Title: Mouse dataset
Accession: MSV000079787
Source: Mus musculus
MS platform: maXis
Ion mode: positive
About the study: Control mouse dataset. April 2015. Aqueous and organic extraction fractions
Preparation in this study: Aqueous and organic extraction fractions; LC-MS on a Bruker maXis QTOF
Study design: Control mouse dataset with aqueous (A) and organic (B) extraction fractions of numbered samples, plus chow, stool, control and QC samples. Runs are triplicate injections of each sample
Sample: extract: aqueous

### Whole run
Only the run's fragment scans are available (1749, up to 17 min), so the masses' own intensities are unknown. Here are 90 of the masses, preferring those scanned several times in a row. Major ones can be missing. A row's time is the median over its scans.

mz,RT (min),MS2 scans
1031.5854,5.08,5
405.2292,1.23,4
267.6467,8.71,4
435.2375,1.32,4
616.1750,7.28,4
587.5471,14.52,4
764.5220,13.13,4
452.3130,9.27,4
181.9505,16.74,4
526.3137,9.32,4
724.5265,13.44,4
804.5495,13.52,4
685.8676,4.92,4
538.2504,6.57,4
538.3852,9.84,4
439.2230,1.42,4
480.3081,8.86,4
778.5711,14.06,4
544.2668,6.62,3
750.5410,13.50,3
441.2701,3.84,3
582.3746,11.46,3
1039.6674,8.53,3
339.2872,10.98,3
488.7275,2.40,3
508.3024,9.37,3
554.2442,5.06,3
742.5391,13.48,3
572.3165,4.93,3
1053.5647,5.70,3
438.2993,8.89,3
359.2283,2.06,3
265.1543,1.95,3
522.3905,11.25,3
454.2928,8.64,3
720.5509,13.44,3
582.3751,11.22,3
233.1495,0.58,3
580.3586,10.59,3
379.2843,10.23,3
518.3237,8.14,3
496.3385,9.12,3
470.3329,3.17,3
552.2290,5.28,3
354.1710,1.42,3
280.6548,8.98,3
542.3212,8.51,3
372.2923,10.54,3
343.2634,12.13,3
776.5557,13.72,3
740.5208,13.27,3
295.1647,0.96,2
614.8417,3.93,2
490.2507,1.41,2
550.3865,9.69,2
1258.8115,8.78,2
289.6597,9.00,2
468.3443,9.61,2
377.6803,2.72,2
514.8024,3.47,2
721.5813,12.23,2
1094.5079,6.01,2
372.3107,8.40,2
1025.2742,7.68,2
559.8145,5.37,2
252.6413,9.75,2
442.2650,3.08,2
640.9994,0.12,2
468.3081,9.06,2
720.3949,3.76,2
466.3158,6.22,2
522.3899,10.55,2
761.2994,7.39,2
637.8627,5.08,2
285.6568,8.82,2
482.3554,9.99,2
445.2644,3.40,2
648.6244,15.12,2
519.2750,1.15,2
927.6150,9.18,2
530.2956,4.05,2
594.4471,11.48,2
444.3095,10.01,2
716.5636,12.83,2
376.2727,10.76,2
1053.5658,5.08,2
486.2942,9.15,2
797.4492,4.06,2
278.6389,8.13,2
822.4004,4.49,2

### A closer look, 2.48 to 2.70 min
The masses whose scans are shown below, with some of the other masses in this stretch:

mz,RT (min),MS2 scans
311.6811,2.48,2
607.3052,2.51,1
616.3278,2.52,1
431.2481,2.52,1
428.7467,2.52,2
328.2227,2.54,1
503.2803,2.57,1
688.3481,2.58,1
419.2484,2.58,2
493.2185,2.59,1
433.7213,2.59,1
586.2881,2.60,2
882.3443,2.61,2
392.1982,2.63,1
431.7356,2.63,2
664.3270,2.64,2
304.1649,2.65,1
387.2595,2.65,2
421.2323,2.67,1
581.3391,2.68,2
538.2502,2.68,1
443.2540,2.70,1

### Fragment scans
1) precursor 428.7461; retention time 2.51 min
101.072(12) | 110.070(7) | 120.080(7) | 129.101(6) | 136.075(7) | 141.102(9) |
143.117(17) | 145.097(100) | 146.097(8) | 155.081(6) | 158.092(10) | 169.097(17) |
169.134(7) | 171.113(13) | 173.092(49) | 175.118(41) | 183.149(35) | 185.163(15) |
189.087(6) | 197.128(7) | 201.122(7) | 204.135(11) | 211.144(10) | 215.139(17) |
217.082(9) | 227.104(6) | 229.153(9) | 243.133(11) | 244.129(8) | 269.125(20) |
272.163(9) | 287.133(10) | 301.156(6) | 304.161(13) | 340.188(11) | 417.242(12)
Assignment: By mass alone: 169.134 C9H17N2O+, 146.097 C10H12N+, 101.072 C4H9N2O+.

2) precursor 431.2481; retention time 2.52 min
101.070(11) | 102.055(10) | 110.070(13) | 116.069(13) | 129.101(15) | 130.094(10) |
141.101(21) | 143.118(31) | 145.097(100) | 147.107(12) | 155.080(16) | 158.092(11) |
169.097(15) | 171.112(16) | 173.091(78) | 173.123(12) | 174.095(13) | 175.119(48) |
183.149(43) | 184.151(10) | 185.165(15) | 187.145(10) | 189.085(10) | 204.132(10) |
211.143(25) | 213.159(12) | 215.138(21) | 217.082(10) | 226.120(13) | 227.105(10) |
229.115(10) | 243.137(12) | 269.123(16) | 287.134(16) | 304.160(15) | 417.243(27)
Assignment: By mass alone: 173.091 C7H13N2O3+, 158.092 C6H12N3O2+, 145.097 C6H13N2O2+, 116.069 C5H10NO2+, 102.055 C4H8NO2+, 101.070 C4H9N2O+.

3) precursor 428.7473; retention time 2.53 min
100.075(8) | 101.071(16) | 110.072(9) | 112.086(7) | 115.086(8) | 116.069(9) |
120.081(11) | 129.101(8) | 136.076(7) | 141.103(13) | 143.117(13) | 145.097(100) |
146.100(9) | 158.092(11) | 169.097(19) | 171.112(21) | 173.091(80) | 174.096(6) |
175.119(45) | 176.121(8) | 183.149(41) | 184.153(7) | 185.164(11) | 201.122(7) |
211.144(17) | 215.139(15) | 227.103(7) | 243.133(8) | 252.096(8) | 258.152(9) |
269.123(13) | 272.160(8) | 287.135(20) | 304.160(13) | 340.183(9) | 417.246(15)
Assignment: By mass alone: 173.091 C7H13N2O3+, 136.076 C8H10NO+, 116.069 C5H10NO2+, 115.086 C5H11N2O+, 112.086 C5H10N3+, 101.071 C4H9N2O+.

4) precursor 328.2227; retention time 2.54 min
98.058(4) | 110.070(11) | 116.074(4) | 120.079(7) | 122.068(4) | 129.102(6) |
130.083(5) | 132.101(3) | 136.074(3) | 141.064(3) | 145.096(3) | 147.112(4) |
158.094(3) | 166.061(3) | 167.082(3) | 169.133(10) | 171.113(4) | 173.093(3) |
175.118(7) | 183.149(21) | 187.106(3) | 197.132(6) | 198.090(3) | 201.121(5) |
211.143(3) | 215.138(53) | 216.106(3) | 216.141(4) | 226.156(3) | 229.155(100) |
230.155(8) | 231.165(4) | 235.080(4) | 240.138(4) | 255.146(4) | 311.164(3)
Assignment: C16H30N3O4+; most likely C16H29N3O4 as [M+H]+. No structure assigned. Confidence 0.91.
Annotated peaks: 229.155 C11H21N2O3+ (C5H9NO lost); 215.138 C10H19N2O3+ (C6H11NO lost); 197.132 C15H17+; 183.149 C10H19N2O+ (C6H11NO3 lost); 169.133 C9H17N2O+ (C7H13NO3 lost); 147.112 C6H15N2O2+ (C10H15NO2 lost); 110.070 C5H8N3+
Candidates for C16H29N3O4 [M+H]+, with the chance of each: 0.28 Ile-Pro-Val, CCC(C)C(N)C(=O)N1CCCC1C(=O)NC(C(=O)O)C(C)C; 0.14 Leu-Pro-Val, CC(C)CC(N)C(=O)N1CCCC1C(=O)NC(C(=O)O)C(C)C; 0.08 Diprotin B, CC(C)CC(NC(=O)C1CCCN1C(=O)C(N)C(C)C)C(=O)O; 0.06 CCC(C)C(NC(=O)C1CCCN1C(=O)C(N)C(C)C)C(=O)O; 0.44 something else

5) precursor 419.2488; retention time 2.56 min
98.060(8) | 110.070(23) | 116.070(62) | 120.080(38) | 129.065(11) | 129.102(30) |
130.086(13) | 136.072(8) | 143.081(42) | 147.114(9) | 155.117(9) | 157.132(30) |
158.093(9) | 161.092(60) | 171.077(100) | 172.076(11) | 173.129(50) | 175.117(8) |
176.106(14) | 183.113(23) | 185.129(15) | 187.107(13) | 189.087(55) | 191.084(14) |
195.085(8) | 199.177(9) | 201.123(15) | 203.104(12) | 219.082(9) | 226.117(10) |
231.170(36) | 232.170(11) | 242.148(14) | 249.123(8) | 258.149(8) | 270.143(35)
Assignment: [M+H]+ of C18H34N4O7; a weak lead is CC(C)CC(NC(=O)C(NC(=O)C(NC(=O)C(N)CO)C(C)O)C(C)C)C(=O)O or something close to it. Confidence 0.51.
Annotated peaks: 270.143 C12H20N3O4+ (C6H15NO3 lost); 258.149 C16H20NO2+; 231.170 C11H23N2O3+ (C7H12N2O4 lost); 203.104 C11H13N3O+•; 201.123 C9H17N2O3+; 189.087 C7H13N2O4+; 187.107 C8H15N2O3+; 185.129 C9H17N2O2+; 183.113 C9H15N2O2+; 176.106 C11H14NO+; 173.129 C8H17N2O2+; 172.076 C11H10NO+; 171.077 C7H11N2O3+; 161.092 C6H13N2O3+; 158.093 C6H12N3O2+; 157.132 C8H17N2O+; 155.117 C8H15N2O+; 143.081 C6H11N2O2+; 136.072 C3H10N3O3+; 130.086 C6H12NO2+; 129.065 C5H9N2O2+; 116.070 C5H10NO2+; 110.070 C5H8N3+; 98.060 C5H8NO+
Candidates for C18H34N4O7 [M+H]+, with the chance of each: 0.22 CC(C)CC(NC(=O)C(NC(=O)C(NC(=O)C(N)CO)C(C)O)C(C)C)C(=O)O; 0.04 CCC(C)C(NC(=O)C(NC(=O)C(NC(=O)C(N)CO)C(C)O)C(C)C)C(=O)O (in silico); 0.74 something else

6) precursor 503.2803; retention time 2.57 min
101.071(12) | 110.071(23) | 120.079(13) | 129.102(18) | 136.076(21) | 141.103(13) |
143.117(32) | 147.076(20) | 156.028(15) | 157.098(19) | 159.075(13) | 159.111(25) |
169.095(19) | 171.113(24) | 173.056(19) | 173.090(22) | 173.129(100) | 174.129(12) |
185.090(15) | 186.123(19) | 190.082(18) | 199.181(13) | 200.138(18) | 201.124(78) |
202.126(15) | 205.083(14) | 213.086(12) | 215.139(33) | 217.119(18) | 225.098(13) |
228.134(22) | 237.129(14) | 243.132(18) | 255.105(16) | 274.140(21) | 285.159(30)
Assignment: By mass alone: 159.075 C6H11N2O3+, 136.076 C8H10NO+, 110.071 C5H8N3+, 101.071 C4H9N2O+. Commonly read as 136.076 (tyrosine immonium), 110.071 (histidine immonium), though other structures fit.

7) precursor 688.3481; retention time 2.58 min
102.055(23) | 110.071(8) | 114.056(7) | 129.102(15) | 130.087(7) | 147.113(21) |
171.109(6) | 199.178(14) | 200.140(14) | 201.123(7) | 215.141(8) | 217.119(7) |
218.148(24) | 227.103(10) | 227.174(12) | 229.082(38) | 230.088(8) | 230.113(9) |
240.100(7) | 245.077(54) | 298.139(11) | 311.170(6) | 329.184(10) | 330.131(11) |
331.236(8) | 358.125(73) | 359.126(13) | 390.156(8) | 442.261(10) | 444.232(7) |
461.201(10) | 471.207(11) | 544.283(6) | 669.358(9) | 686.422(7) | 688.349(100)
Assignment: By mass alone: 130.087 C6H12NO2+, 102.055 C4H8NO2+.

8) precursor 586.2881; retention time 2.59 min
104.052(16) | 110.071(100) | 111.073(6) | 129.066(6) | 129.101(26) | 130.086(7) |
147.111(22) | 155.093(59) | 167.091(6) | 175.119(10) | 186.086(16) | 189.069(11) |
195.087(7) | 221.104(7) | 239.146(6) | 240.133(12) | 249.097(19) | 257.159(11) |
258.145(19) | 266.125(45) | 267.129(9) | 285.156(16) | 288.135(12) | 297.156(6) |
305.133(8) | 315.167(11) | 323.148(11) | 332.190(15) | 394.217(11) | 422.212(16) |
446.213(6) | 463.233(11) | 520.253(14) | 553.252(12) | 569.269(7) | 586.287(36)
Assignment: By mass alone: 130.086 C6H12NO2+, 129.066 C5H9N2O2+.

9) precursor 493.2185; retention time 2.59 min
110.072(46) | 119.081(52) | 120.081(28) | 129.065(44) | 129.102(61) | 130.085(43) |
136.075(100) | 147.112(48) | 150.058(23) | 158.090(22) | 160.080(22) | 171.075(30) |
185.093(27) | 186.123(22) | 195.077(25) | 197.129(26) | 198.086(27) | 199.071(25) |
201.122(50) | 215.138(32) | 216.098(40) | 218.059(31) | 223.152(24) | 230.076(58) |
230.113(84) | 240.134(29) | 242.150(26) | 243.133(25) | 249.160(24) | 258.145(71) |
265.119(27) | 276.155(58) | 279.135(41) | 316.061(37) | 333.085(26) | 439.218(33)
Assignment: By mass alone: 147.112 C6H15N2O2+, 129.065 C5H9N2O2+, 119.081 C4H11N2O2+.

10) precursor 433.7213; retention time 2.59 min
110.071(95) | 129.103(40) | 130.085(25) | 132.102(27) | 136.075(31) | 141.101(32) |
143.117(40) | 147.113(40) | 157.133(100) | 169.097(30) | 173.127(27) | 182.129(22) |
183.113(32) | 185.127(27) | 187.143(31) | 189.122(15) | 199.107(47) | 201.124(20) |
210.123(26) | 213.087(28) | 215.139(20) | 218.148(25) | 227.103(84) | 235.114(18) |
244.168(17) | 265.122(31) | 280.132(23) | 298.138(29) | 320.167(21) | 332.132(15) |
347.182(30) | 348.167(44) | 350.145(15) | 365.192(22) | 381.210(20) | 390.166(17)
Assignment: By mass alone: 132.102 C6H14NO2+.

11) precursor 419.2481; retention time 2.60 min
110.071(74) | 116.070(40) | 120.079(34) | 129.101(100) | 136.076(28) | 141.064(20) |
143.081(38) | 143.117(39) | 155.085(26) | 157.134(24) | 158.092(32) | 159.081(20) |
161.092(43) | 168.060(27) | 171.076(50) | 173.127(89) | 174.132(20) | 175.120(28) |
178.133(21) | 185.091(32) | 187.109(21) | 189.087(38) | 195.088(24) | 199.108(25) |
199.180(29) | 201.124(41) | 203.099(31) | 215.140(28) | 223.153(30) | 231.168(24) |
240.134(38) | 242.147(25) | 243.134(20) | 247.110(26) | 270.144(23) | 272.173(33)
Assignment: C18H35N4O7+; most likely C18H34N4O7 as [M+H]+. No structure assigned. A better scan would help confirm this. Confidence 0.87.
Annotated peaks: 272.173 C16H22N3O+; 270.144 C12H20N3O4+ (C6H15NO3 lost); 243.134 C11H19N2O4+ (C7H16N2O3 lost); 240.134 C11H18N3O3+ (C7H17NO4 lost); 223.153 C10H23O5+ (C8H12N4O2 lost); 215.140 C10H19N2O3+; 201.124 C9H17N2O3+; 199.180 C11H23N2O+; 199.108 C9H15N2O3+; 195.088 C8H11N4O2+; 189.087 C7H13N2O4+; 185.091 C8H13N2O3+; 178.133 C10H16N3+; 173.127 C8H17N2O2+; 171.076 C7H11N2O3+; 168.060 C3H10N3O5+; 161.092 C6H13N2O3+; 159.081 C11H11O+; 158.092 C6H12N3O2+; 157.134 C8H17N2O+; 155.085 C12H11+; 143.117 C7H15N2O+; 143.081 C6H11N2O2+; 136.076 C8H10NO+; 116.070 C5H10NO2+; 110.071 C5H8N3+
Candidates for C18H34N4O7 [M+H]+, with the chance of each: 0.18 CC(C)CC(NC(=O)C(NC(=O)C(NC(=O)C(N)CO)C(C)O)C(C)C)C(=O)O; 0.03 CCC(C)C(NC(=O)C(NC(=O)C(NC(=O)C(N)CO)C(C)O)C(C)C)C(=O)O (in silico); 0.79 something else

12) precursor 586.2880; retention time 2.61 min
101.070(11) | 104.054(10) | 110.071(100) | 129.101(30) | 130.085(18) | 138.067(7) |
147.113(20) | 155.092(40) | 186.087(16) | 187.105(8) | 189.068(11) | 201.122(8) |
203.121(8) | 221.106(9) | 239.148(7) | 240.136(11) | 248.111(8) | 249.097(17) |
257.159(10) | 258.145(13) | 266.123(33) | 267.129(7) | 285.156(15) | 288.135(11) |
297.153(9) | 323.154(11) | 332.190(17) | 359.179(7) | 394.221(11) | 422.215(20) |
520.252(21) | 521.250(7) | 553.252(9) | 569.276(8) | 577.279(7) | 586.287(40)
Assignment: By mass alone: 155.092 C6H11N4O+, 101.070 C4H9N2O+.

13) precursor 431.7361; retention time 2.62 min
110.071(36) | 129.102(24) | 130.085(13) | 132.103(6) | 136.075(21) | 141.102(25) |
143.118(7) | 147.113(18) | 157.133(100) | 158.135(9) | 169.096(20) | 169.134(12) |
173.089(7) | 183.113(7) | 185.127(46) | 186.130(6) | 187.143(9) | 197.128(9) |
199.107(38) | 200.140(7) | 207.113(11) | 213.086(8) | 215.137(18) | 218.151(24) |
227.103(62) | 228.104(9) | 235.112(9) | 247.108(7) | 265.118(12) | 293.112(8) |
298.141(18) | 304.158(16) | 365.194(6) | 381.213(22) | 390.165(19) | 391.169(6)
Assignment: By mass alone: 169.134 C9H17N2O+, 110.071 C5H8N3+. Commonly read as 110.071 (histidine immonium), though other structures fit.

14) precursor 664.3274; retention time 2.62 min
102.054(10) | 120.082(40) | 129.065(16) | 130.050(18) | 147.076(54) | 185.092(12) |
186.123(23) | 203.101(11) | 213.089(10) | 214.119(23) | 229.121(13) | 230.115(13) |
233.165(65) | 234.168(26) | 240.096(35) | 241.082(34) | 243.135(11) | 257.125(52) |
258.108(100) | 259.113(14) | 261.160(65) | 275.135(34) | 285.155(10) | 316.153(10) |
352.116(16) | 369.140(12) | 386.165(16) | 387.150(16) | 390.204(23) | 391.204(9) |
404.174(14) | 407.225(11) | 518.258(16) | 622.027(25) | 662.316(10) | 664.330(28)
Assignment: C30H46N7O10+; most likely C30H45N7O10 as [M+H]+. No structure assigned. Confidence 0.96. Class: Polypeptides.
Annotated peaks: 664.330 C30H46N7O10+ precursor; 387.150 C15H23N4O8+; 386.165 C15H24N5O7+; 369.140 C15H21N4O7+; 275.135 C10H19N4O5+; 261.160 C15H21N2O2+; 240.096 C10H14N3O4+; 233.165 C14H21N2O+; 230.115 C10H12N7+; 229.121 C15H17O2+; 186.123 C8H16N3O2+; 185.092 C8H13N2O3+; 147.076 C5H11N2O3+; 130.050 C5H8NO3+; 129.065 C5H9N2O2+; 102.054 C4H8NO2+
Candidates for C30H45N7O10 [M+H]+, with the chance of each: 0.08 CCC(C)C(NC(=O)C(N)Cc1ccccc1)C(=O)NC(CCC(=O)O)C(=O)NC(CCC(N)=O)C(=O)NC(CCC(N)=O)C(=O)O (in silico); 0.07 CC(C)CC(NC(=O)C(N)Cc1ccccc1)C(=O)NC(CCC(=O)O)C(=O)NC(CCC(N)=O)C(=O)NC(CCC(N)=O)C(=O)O (in silico); 0.85 something else

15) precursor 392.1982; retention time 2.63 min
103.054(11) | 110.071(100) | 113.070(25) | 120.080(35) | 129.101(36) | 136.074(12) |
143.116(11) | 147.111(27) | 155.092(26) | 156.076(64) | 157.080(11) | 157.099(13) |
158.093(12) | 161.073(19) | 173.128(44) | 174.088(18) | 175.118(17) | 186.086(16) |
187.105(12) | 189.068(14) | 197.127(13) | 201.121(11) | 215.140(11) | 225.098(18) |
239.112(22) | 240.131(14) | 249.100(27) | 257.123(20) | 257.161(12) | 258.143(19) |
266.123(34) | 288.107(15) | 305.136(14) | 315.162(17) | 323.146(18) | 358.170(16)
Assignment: By mass alone: 156.076 C6H10N3O2+, 155.092 C6H11N4O+, 147.111 C6H15N2O2+, 103.054 C8H7+.

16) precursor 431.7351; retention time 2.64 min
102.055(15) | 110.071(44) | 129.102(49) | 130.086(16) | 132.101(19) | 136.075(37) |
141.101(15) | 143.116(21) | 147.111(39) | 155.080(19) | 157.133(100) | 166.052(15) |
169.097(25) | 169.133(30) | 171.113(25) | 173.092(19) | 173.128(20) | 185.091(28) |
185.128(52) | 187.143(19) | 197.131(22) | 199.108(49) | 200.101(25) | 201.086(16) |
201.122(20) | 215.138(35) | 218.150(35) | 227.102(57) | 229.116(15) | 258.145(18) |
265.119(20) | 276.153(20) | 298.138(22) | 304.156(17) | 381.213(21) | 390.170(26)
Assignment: By mass alone: 130.086 C6H12NO2+, 102.055 C4H8NO2+.

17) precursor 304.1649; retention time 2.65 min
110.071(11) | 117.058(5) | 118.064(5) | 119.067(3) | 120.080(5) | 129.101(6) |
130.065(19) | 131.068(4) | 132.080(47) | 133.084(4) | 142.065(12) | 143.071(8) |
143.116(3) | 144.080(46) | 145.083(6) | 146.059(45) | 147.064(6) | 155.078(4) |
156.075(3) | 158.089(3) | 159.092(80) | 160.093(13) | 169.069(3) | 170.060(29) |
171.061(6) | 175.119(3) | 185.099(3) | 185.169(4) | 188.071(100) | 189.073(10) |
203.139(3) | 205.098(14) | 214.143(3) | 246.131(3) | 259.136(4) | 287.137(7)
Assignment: [M+H]+ of C16H21N3O3; a weak lead is Val-trp, CC(C)C(N)C(=O)NC(Cc1c[nH]c2ccccc12)C(=O)O or something close to it. Confidence 0.60. Class: Carboxylic acids and derivatives.
Annotated peaks: 287.137 C16H19N2O3+ (NH3 lost); 205.098 C11H13N2O2+ (C5H9NO lost); 188.071 C11H10NO2+ (C5H12N2O lost); 170.060 C11H8NO+ (C5H14N2O2 lost); 159.092 C10H11N2+ (C6H11NO3 lost); 146.059 C9H8NO+ (C7H14N2O2 lost); 144.080 C10H10N+ (C6H12N2O3 lost); 143.071 C7H11O3+ (C9H11N3 lost); 142.065 C10H8N+ (C6H14N2O3 lost); 132.080 C9H10N+ (C7H12N2O3 lost); 130.065 C9H8N+ (C7H14N2O3 lost); 118.064 C8H8N+ (C8H14N2O3 lost); 110.071 C5H8N3+ (C11H14O3 lost)

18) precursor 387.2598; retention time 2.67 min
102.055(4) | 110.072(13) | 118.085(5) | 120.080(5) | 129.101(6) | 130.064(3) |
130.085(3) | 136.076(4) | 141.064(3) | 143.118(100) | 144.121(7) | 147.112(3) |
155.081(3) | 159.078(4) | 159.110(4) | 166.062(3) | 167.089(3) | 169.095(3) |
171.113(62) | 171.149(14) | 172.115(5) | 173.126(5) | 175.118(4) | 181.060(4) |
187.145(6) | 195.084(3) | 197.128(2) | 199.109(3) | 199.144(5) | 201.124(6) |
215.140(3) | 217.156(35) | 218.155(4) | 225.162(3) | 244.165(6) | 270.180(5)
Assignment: C18H35N4O5+; most likely C18H34N4O5 as [M+H]+. No structure assigned. Confidence 0.97. Class: Polypeptides.
Annotated peaks: 270.180 C13H24N3O3+ (C5H11NO2 lost); 244.165 C11H22N3O3+ (C7H13NO2 lost); 217.156 C10H21N2O3+ (C8H14N2O2 lost); 201.124 C9H17N2O3+ (C9H18N2O2 lost); 199.144 C10H19N2O2+ (C8H16N2O3 lost); 171.149 C9H19N2O+; 171.113 C8H15N2O2+; 143.118 C7H15N2O+; 110.072 C5H8N3+; 102.055 C4H8NO2+
Candidates for C18H34N4O5 [M+H]+, with the chance of each: 0.16 CC(N)C(=O)NC(C(=O)NC(C(=O)NC(C(=O)O)C(C)C)C(C)C)C(C)C (in silico); 0.84 something else

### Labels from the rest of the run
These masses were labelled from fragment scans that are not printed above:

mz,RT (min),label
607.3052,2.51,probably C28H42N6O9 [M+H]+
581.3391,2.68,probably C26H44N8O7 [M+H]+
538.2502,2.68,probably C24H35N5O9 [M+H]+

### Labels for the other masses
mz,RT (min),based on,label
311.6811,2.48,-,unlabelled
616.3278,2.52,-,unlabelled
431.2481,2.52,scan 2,unlabelled
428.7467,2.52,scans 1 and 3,unlabelled
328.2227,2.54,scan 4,probably C16H29N3O4 [M+H]+
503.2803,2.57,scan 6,unlabelled
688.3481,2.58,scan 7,unlabelled
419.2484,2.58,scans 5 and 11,"tentatively CC(C)CC(NC(=O)C(NC(=O)C(NC(=O)C(N)CO)C(C)O)C(C)C)C(=O)O or an isomer, C18H34N4O7 [M+H]+"
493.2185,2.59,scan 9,unlabelled
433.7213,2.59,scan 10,unlabelled
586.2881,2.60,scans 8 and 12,unlabelled
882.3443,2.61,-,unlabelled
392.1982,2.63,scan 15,unlabelled
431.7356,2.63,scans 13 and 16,unlabelled
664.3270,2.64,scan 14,probably C30H45N7O10 [M+H]+
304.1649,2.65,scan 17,"tentatively Val-trp or an isomer, C16H21N3O3 [M+H]+"
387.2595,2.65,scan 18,probably C18H34N4O5 [M+H]+
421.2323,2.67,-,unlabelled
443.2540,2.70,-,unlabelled